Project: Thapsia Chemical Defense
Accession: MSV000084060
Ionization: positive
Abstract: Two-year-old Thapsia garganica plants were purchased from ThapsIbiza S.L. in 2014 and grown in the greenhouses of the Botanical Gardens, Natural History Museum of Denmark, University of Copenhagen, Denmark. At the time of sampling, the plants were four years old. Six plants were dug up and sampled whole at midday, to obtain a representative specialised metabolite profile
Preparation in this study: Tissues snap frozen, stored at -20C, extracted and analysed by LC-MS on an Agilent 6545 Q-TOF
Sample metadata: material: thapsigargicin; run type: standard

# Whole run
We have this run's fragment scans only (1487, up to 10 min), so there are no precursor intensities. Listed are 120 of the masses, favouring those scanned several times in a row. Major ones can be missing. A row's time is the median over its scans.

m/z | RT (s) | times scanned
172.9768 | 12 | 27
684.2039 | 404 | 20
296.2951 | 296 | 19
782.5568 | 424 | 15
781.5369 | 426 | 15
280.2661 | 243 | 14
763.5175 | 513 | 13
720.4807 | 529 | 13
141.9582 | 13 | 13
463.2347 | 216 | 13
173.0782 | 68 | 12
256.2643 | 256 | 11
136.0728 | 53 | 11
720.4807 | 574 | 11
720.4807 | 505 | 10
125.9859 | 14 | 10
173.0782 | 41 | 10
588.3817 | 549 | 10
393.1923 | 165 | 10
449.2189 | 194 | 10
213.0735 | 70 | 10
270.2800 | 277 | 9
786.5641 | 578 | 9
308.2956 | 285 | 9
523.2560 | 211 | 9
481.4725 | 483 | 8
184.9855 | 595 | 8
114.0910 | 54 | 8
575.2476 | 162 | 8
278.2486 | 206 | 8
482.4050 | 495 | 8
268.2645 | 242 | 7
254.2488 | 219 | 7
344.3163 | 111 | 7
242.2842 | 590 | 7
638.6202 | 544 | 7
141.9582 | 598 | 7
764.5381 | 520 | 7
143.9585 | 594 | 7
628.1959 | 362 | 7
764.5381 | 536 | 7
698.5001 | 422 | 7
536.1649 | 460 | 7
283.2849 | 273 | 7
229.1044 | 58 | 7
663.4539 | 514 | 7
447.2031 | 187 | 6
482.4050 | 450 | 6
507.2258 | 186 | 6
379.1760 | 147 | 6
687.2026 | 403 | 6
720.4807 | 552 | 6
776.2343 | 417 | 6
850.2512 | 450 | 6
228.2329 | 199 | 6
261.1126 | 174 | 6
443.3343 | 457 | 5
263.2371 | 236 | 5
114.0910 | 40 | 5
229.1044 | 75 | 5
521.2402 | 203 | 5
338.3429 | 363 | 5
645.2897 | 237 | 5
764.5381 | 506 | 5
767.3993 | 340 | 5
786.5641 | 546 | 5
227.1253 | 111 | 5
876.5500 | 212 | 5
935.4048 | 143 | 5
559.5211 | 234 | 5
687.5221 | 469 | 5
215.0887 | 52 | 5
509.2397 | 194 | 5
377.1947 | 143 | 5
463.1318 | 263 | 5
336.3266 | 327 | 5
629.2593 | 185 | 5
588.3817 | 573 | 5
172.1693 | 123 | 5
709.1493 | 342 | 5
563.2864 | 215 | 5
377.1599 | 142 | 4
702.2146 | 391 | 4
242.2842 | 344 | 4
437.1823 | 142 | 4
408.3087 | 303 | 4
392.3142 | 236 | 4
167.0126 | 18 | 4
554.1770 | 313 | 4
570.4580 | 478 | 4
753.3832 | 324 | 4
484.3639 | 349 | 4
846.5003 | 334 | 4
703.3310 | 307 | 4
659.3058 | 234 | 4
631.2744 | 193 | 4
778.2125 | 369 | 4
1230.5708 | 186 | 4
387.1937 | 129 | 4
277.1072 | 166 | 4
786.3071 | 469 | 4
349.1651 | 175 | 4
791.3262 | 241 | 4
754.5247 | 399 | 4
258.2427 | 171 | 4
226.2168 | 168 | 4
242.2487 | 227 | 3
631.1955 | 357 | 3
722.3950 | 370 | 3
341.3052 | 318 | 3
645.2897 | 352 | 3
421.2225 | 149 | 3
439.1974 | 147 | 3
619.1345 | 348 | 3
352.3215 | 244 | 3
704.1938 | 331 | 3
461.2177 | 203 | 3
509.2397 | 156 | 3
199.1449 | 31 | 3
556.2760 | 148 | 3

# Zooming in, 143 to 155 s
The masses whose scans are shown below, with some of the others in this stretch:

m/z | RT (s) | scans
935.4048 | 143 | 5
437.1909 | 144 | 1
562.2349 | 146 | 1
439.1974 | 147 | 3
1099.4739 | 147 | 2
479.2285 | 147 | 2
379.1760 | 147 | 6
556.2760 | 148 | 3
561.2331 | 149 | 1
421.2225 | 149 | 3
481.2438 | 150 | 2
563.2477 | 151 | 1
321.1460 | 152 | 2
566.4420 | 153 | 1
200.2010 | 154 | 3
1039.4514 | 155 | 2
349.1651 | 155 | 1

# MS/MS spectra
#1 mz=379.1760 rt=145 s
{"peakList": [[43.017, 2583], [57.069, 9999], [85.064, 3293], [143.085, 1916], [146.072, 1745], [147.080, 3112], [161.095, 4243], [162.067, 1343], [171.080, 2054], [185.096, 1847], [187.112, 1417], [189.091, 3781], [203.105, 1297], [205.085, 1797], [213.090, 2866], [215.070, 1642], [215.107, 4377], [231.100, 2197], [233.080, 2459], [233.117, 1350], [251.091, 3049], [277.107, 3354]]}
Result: Likely formula C20H26O7 ([M+H]+, ion C20H27O7+). Estimated probability 0.96.
Peaks: 277.107: C15H17O5+; 251.091: C13H15O5+; 233.117: C14H17O3+; 233.080: C13H13O4+; 231.100: C14H15O3+; 215.107: C14H15O2+; 215.070: C13H11O3+; 213.090: C14H13O2+; 205.085: C12H13O3+; 203.105: C13H15O2+; 189.091: C12H13O2+; 187.112: C13H15O+; 185.096: C13H13O+; 171.080: C12H11O+; 162.067: C10H10O2+•; 161.095: C11H13O+; 147.080: C10H11O+; 146.072: C10H10O+•; 143.085: C11H11+; 85.064: C5H9O+; 57.069: C4H9+; 43.017: C2H3O+

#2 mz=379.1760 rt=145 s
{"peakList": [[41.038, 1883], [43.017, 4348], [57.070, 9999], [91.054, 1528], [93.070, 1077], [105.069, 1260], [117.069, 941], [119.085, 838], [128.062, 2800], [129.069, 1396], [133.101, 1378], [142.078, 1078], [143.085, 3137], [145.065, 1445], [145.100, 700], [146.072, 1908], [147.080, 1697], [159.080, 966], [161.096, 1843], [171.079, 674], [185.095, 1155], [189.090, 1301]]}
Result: Likely formula C20H26O7 ([M+H]+, ion C20H27O7+). Estimated probability 0.98.
Peaks: 189.090: C12H13O2+; 185.095: C13H13O+; 171.079: C12H11O+; 161.096: C11H13O+; 159.080: C11H11O+; 147.080: C10H11O+; 146.072: C10H10O+•; 145.100: C11H13+; 145.065: C10H9O+; 143.085: C11H11+; 142.078: C11H10+•; 133.101: C10H13+; 129.069: C10H9+; 128.062: C10H8+•; 119.085: C9H11+; 117.069: C9H9+; 105.069: C8H9+; 93.070: C7H9+; 91.054: C7H7+; 57.070: C4H9+; 43.017: C2H3O+; 41.038: C3H5+

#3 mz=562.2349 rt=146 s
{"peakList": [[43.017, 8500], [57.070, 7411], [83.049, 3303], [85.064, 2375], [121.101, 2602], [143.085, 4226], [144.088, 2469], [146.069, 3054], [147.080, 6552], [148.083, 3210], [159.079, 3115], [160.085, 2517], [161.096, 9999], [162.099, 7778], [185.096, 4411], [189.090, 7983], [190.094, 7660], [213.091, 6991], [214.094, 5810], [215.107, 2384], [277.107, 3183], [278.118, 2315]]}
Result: Fragments with one fitting formula: 143.085 C11H11+, 121.101 C9H13+, 57.070 C4H9+, 43.017 C2H3O+. No confident formula. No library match.

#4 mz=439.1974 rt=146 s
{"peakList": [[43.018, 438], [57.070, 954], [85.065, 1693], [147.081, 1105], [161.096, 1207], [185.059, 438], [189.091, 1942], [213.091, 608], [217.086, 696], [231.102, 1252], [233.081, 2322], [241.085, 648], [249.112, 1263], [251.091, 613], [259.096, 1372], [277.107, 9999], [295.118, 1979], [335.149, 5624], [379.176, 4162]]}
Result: Neutral losses: C2H4O2 to 379.176. Fragments with one fitting formula: 57.070 C4H9+. Ranked ion formulas (unconfirmed): C22H31O9+, score 0.35. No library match.

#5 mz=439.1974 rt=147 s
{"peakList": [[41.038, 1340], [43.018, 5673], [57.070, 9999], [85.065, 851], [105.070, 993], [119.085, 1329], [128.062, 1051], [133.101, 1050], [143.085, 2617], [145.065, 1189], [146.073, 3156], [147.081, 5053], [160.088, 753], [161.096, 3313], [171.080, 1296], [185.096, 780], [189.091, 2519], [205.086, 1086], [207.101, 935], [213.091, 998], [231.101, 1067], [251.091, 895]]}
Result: Tentative composition C22H31O9+. This ion alone may not settle the call. Estimated probability 0.83.
Peaks: 251.091: C13H15O5+; 231.101: C14H15O3+; 213.091: C14H13O2+; 207.101: C12H15O3+; 205.086: C12H13O3+; 189.091: C12H13O2+; 185.096: C13H13O+; 171.080: C12H11O+; 161.096: C11H13O+; 147.081: C10H11O+; 146.073: C10H10O+•; 145.065: C10H9O+; 143.085: C11H11+; 133.101: C10H13+; 128.062: C10H8+•; 119.085: C9H11+; 105.070: C8H9+; 85.065: C5H9O+; 57.070: C4H9+; 43.018: C2H3O+; 41.038: C3H5+

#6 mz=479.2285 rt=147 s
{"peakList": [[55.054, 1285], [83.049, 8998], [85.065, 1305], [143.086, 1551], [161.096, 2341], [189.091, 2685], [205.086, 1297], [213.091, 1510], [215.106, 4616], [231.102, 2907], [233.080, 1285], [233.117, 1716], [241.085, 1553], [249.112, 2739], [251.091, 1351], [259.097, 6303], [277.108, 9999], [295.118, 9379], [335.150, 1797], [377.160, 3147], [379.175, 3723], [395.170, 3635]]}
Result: Likely formula C25H34O9 ([M+H]+, ion C25H35O9+). Estimated probability 0.96.
Peaks: 395.170: C20H27O8+ loss of C5H8O; 379.175: C20H27O7+; 377.160: C20H25O7+; 335.150: C18H23O6+; 295.118: C15H19O6+; 277.108: C15H17O5+; 259.097: C15H15O4+; 251.091: C13H15O5+; 249.112: C14H17O4+; 241.085: C15H13O3+; 233.117: C14H17O3+; 233.080: C13H13O4+; 231.102: C14H15O3+; 215.106: C14H15O2+; 213.091: C14H13O2+; 205.086: C12H13O3+; 189.091: C12H13O2+; 161.096: C11H13O+; 143.086: C11H11+; 85.065: C5H9O+; 83.049: C5H7O+; 55.054: C4H7+

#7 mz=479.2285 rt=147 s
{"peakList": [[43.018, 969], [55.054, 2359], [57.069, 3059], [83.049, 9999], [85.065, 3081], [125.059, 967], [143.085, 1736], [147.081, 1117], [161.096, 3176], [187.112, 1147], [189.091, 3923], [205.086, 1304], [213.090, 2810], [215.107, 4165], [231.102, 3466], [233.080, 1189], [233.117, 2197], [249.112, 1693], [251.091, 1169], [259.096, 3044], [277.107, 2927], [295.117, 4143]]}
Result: Likely formula C25H34O9 ([M+H]+, ion C25H35O9+). Estimated probability 0.96.
Peaks: 295.117: C15H19O6+; 277.107: C15H17O5+; 259.096: C15H15O4+; 251.091: C13H15O5+; 249.112: C14H17O4+; 233.117: C14H17O3+; 233.080: C13H13O4+; 231.102: C14H15O3+; 215.107: C14H15O2+; 213.090: C14H13O2+; 205.086: C12H13O3+; 189.091: C12H13O2+; 187.112: C13H15O+; 161.096: C11H13O+; 147.081: C10H11O+; 143.085: C11H11+; 125.059: C7H9O2+; 85.065: C5H9O+; 83.049: C5H7O+; 57.069: C4H9+; 55.054: C4H7+; 43.018: C2H3O+

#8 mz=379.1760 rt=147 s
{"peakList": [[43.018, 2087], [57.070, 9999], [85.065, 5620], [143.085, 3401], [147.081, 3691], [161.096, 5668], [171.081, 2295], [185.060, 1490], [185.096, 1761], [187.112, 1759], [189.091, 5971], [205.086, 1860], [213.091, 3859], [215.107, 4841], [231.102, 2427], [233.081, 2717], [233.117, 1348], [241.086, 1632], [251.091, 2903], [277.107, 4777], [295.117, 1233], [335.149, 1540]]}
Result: Likely formula C20H26O7 ([M+H]+, ion C20H27O7+). Estimated probability 0.95.
Peaks: 335.149: C18H23O6+ loss of C2H4O; 295.117: C15H19O6+ loss of C5H8O; 277.107: C15H17O5+; 251.091: C13H15O5+; 233.117: C14H17O3+; 233.081: C13H13O4+; 231.102: C14H15O3+; 215.107: C14H15O2+; 213.091: C14H13O2+; 205.086: C12H13O3+; 189.091: C12H13O2+; 187.112: C13H15O+; 185.096: C13H13O+; 185.060: C12H9O2+; 171.081: C12H11O+; 161.096: C11H13O+; 147.081: C10H11O+; 143.085: C11H11+; 85.065: C5H9O+; 57.070: C4H9+; 43.018: C2H3O+

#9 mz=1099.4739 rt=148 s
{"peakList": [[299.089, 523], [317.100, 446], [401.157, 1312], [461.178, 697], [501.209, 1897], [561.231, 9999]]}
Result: Composition C54H76NaO22+; not identified further. This ion alone may not settle the call. Much of the strong signal is not assigned to this ion.

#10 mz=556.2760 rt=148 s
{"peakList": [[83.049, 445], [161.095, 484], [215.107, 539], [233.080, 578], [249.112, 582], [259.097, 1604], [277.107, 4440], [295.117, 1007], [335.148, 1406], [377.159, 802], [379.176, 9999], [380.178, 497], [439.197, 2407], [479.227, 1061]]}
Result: Ranked ion formulas (unconfirmed): C27H42NO11+, score 0.23. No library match.

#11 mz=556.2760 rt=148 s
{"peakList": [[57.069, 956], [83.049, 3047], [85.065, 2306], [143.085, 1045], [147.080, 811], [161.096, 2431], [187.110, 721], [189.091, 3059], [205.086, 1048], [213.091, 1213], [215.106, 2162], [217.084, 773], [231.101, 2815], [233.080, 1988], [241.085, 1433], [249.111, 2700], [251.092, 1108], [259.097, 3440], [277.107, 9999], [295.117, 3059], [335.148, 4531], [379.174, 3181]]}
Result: Likely formula C27H38O11 ([M+NH4]+, ion C27H42NO11+). Estimated probability 0.99.
Peaks: 379.174: C20H27O7+; 335.148: C18H23O6+; 295.117: C15H19O6+; 277.107: C15H17O5+; 259.097: C15H15O4+; 251.092: C13H15O5+; 249.111: C14H17O4+; 241.085: C15H13O3+; 233.080: C13H13O4+; 231.101: C14H15O3+; 217.084: C13H13O3+; 215.106: C14H15O2+; 213.091: C14H13O2+; 205.086: C12H13O3+; 189.091: C12H13O2+; 187.110: C13H15O+; 161.096: C11H13O+; 147.080: C10H11O+; 143.085: C11H11+; 85.065: C5H9O+; 83.049: C5H7O+; 57.069: C4H9+

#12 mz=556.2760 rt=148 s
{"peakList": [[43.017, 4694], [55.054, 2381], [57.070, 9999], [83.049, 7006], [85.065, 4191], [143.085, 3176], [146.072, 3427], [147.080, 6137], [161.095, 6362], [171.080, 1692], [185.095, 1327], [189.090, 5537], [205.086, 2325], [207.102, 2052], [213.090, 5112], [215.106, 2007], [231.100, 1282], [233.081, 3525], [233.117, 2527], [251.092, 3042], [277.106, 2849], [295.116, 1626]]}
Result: Tentative composition C27H42NO11+. Estimated probability 0.62.
Peaks: 295.116: C15H19O6+; 277.106: C15H17O5+; 251.092: C13H15O5+; 233.117: C14H17O3+; 233.081: C13H13O4+; 231.100: C14H15O3+; 215.106: C14H15O2+; 213.090: C14H13O2+; 207.102: C12H15O3+; 205.086: C12H13O3+; 189.090: C12H13O2+; 185.095: C13H13O+; 171.080: C12H11O+; 161.095: C11H13O+; 147.080: C10H11O+; 146.072: C10H10O+•; 143.085: C11H11+; 85.065: C5H9O+; 83.049: C5H7O+; 57.070: C4H9+; 55.054: C4H7+; 43.017: C2H3O+

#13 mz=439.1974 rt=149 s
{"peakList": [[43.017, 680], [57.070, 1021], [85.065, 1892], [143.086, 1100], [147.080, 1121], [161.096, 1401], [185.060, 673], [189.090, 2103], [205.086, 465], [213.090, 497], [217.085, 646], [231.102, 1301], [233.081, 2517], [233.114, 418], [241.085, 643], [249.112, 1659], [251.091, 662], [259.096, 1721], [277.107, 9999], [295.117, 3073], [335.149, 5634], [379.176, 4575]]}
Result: Neutral losses: C2H4O2 to 379.176. Fragments with one fitting formula: 143.086 C11H11+, 57.070 C4H9+, 43.017 C2H3O+. Ranked ion formulas (unconfirmed): C22H31O9+, score 0.34. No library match.

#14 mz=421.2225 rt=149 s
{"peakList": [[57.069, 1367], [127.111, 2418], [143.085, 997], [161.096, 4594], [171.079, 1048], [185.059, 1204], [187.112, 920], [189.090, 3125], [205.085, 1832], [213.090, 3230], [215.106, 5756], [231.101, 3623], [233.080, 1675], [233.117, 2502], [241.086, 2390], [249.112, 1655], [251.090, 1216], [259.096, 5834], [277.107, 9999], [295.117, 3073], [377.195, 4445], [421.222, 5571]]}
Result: Tentative composition C23H33O7+. Estimated probability 0.59.
Peaks: 421.222: C23H33O7+ precursor; 377.195: C21H29O6+ loss of C2H4O; 295.117: C15H19O6+; 277.107: C15H17O5+; 259.096: C15H15O4+; 251.090: C13H15O5+; 249.112: C14H17O4+; 233.117: C14H17O3+; 233.080: C13H13O4+; 231.101: C14H15O3+; 215.106: C14H15O2+; 213.090: C14H13O2+; 205.085: C12H13O3+; 189.090: C12H13O2+; 187.112: C13H15O+; 185.059: C12H9O2+; 171.079: C12H11O+; 161.096: C11H13O+; 143.085: C11H11+; 127.111: C8H15O+; 57.069: C4H9+

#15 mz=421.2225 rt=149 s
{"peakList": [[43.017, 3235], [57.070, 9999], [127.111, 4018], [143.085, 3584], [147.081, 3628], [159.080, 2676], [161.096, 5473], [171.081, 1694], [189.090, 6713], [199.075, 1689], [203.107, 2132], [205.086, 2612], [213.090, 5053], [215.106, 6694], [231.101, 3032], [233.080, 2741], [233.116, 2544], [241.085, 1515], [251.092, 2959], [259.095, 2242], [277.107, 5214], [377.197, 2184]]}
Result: Tentative composition C23H33O7+. Estimated probability 0.59.
Peaks: 377.197: C21H29O6+ loss of C2H4O; 277.107: C15H17O5+; 259.095: C15H15O4+; 251.092: C13H15O5+; 233.116: C14H17O3+; 233.080: C13H13O4+; 231.101: C14H15O3+; 215.106: C14H15O2+; 213.090: C14H13O2+; 205.086: C12H13O3+; 203.107: C13H15O2+; 199.075: C13H11O2+; 189.090: C12H13O2+; 171.081: C12H11O+; 161.096: C11H13O+; 159.080: C11H11O+; 147.081: C10H11O+; 143.085: C11H11+; 127.111: C8H15O+; 57.070: C4H9+; 43.017: C2H3O+

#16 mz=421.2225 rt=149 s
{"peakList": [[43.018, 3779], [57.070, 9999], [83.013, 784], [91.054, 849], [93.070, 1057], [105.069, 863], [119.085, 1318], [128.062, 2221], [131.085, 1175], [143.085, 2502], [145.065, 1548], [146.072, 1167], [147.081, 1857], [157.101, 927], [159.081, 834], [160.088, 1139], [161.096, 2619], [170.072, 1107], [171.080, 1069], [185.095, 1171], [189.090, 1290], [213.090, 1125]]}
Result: Likely formula C23H32O7 ([M+H]+, ion C23H33O7+). Estimated probability 0.90.
Peaks: 213.090: C14H13O2+; 189.090: C12H13O2+; 185.095: C13H13O+; 171.080: C12H11O+; 170.072: C12H10O+•; 161.096: C11H13O+; 160.088: C11H12O+•; 159.081: C11H11O+; 157.101: C12H13+; 147.081: C10H11O+; 146.072: C10H10O+•; 145.065: C10H9O+; 143.085: C11H11+; 131.085: C10H11+; 128.062: C10H8+•; 119.085: C9H11+; 105.069: C8H9+; 93.070: C7H9+; 91.054: C7H7+; 83.013: C4H3O2+; 57.070: C4H9+; 43.018: C2H3O+

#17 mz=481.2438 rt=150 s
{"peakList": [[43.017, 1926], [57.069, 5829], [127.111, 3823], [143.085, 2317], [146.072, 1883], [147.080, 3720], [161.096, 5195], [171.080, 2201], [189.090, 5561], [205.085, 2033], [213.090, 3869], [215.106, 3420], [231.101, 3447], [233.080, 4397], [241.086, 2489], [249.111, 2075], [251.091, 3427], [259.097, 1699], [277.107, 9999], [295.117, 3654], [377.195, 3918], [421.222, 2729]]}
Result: Tentative composition C25H37O9+. This ion alone may not settle the call. Estimated probability 0.54.
Peaks: 421.222: C23H33O7+ loss of C2H4O2; 377.195: C21H29O6+; 295.117: C15H19O6+; 277.107: C15H17O5+; 259.097: C15H15O4+; 251.091: C13H15O5+; 249.111: C14H17O4+; 241.086: C15H13O3+; 233.080: C13H13O4+; 231.101: C14H15O3+; 215.106: C14H15O2+; 213.090: C14H13O2+; 205.085: C12H13O3+; 189.090: C12H13O2+; 171.080: C12H11O+; 161.096: C11H13O+; 147.080: C10H11O+; 146.072: C10H10O+•; 143.085: C11H11+; 127.111: C8H15O+; 57.069: C4H9+; 43.017: C2H3O+

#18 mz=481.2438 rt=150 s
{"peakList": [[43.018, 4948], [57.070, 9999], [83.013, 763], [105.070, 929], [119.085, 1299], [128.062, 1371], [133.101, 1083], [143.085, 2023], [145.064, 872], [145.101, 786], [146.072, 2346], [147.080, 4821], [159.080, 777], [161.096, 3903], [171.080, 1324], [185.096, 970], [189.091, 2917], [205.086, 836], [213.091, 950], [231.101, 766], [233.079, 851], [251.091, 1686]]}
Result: Tentative composition C25H37O9+. Estimated probability 0.56.
Peaks: 251.091: C13H15O5+; 233.079: C13H13O4+; 231.101: C14H15O3+; 213.091: C14H13O2+; 205.086: C12H13O3+; 189.091: C12H13O2+; 185.096: C13H13O+; 171.080: C12H11O+; 161.096: C11H13O+; 159.080: C11H11O+; 147.080: C10H11O+; 146.072: C10H10O+•; 145.101: C11H13+; 145.064: C10H9O+; 143.085: C11H11+; 133.101: C10H13+; 128.062: C10H8+•; 119.085: C9H11+; 105.070: C8H9+; 83.013: C4H3O2+; 57.070: C4H9+; 43.018: C2H3O+

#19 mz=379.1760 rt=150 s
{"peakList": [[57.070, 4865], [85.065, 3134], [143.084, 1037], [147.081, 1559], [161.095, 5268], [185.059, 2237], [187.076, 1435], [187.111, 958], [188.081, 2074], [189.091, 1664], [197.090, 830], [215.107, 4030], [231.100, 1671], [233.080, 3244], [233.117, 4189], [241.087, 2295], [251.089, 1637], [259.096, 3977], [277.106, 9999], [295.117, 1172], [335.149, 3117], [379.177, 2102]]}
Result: Likely formula C20H26O7 ([M+H]+, ion C20H27O7+). Estimated probability 0.97.
Peaks: 379.177: C20H27O7+ precursor; 335.149: C18H23O6+ loss of C2H4O; 295.117: C15H19O6+ loss of C5H8O; 277.106: C15H17O5+; 259.096: C15H15O4+; 251.089: C13H15O5+; 233.117: C14H17O3+; 233.080: C13H13O4+; 231.100: C14H15O3+; 215.107: C14H15O2+; 189.091: C12H13O2+; 187.111: C13H15O+; 185.059: C12H9O2+; 161.095: C11H13O+; 147.081: C10H11O+; 143.084: C11H11+; 85.065: C5H9O+; 57.070: C4H9+

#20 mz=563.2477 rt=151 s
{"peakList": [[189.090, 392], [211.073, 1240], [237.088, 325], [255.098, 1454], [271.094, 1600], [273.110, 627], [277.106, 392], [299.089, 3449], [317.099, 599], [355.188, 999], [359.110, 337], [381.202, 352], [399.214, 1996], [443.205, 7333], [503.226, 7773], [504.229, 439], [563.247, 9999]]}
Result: Likely formula C27H40O11 ([M+Na]+, ion C27H40NaO11+). Estimated probability 0.96. Class: Carboxylic acids and derivatives.
Peaks: 563.247: C27H40NaO11+ precursor; 381.202: C22H30NaO4+; 359.110: C17H20NaO7+; 277.106: C15H17O5+; 255.098: C14H16NaO3+; 237.088: C14H14NaO2+; 211.073: C12H12NaO2+; 189.090: C12H13O2+

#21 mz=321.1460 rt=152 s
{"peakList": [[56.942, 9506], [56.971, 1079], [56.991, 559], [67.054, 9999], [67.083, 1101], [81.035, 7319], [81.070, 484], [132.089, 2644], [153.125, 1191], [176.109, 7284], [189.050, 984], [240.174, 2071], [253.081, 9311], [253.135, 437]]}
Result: Tentative composition C19H22NaO3+. This ion alone may not settle the call. Much of the strong signal is not assigned to this ion.

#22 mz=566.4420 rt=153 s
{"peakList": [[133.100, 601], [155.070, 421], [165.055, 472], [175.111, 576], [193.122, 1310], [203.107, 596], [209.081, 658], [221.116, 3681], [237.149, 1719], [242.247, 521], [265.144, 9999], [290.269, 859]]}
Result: Tentative composition C33H60NO6+. Estimated probability 0.84.
Peaks: 290.269: C16H36NO3+; 265.144: C15H21O4+; 242.247: C15H32NO+; 237.149: C14H21O3+; 221.116: C13H17O3+; 209.081: C11H13O4+; 203.107: C13H15O2+; 193.122: C12H17O2+; 175.111: C12H15O+; 165.055: C9H9O3+; 155.070: C8H11O3+; 133.100: C10H13+

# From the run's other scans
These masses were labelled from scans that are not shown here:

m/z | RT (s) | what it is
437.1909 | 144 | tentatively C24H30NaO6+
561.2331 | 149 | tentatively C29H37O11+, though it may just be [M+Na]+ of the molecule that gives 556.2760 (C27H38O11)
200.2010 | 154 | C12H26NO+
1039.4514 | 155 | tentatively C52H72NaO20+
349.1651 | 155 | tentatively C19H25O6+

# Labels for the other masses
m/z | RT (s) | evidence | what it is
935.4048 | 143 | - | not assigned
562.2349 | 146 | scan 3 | not assigned
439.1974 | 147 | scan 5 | tentatively C22H31O9+
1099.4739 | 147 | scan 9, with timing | probably [2M+Na]+ of the molecule that gives 556.2760 (C27H38O11)
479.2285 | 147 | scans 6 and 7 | probably C25H34O9 [M+H]+
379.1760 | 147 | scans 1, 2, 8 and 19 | probably C20H26O7 [M+H]+
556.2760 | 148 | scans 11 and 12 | probably C27H38O11 [M+NH4]+
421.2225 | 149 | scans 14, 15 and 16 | probably C23H32O7 [M+H]+
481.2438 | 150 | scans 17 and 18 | tentatively C25H37O9+
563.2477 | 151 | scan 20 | probably C27H40O11 [M+Na]+
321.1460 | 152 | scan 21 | tentatively C19H22NaO3+ (the spectrum may be mixed)
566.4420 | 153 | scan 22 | tentatively C33H60NO6+

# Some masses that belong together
- At 148 s, 2 masses probably come from one molecule, C27H38O11: 556.2760 [M+NH4]+ and 1099.4739 [2M+Na]+.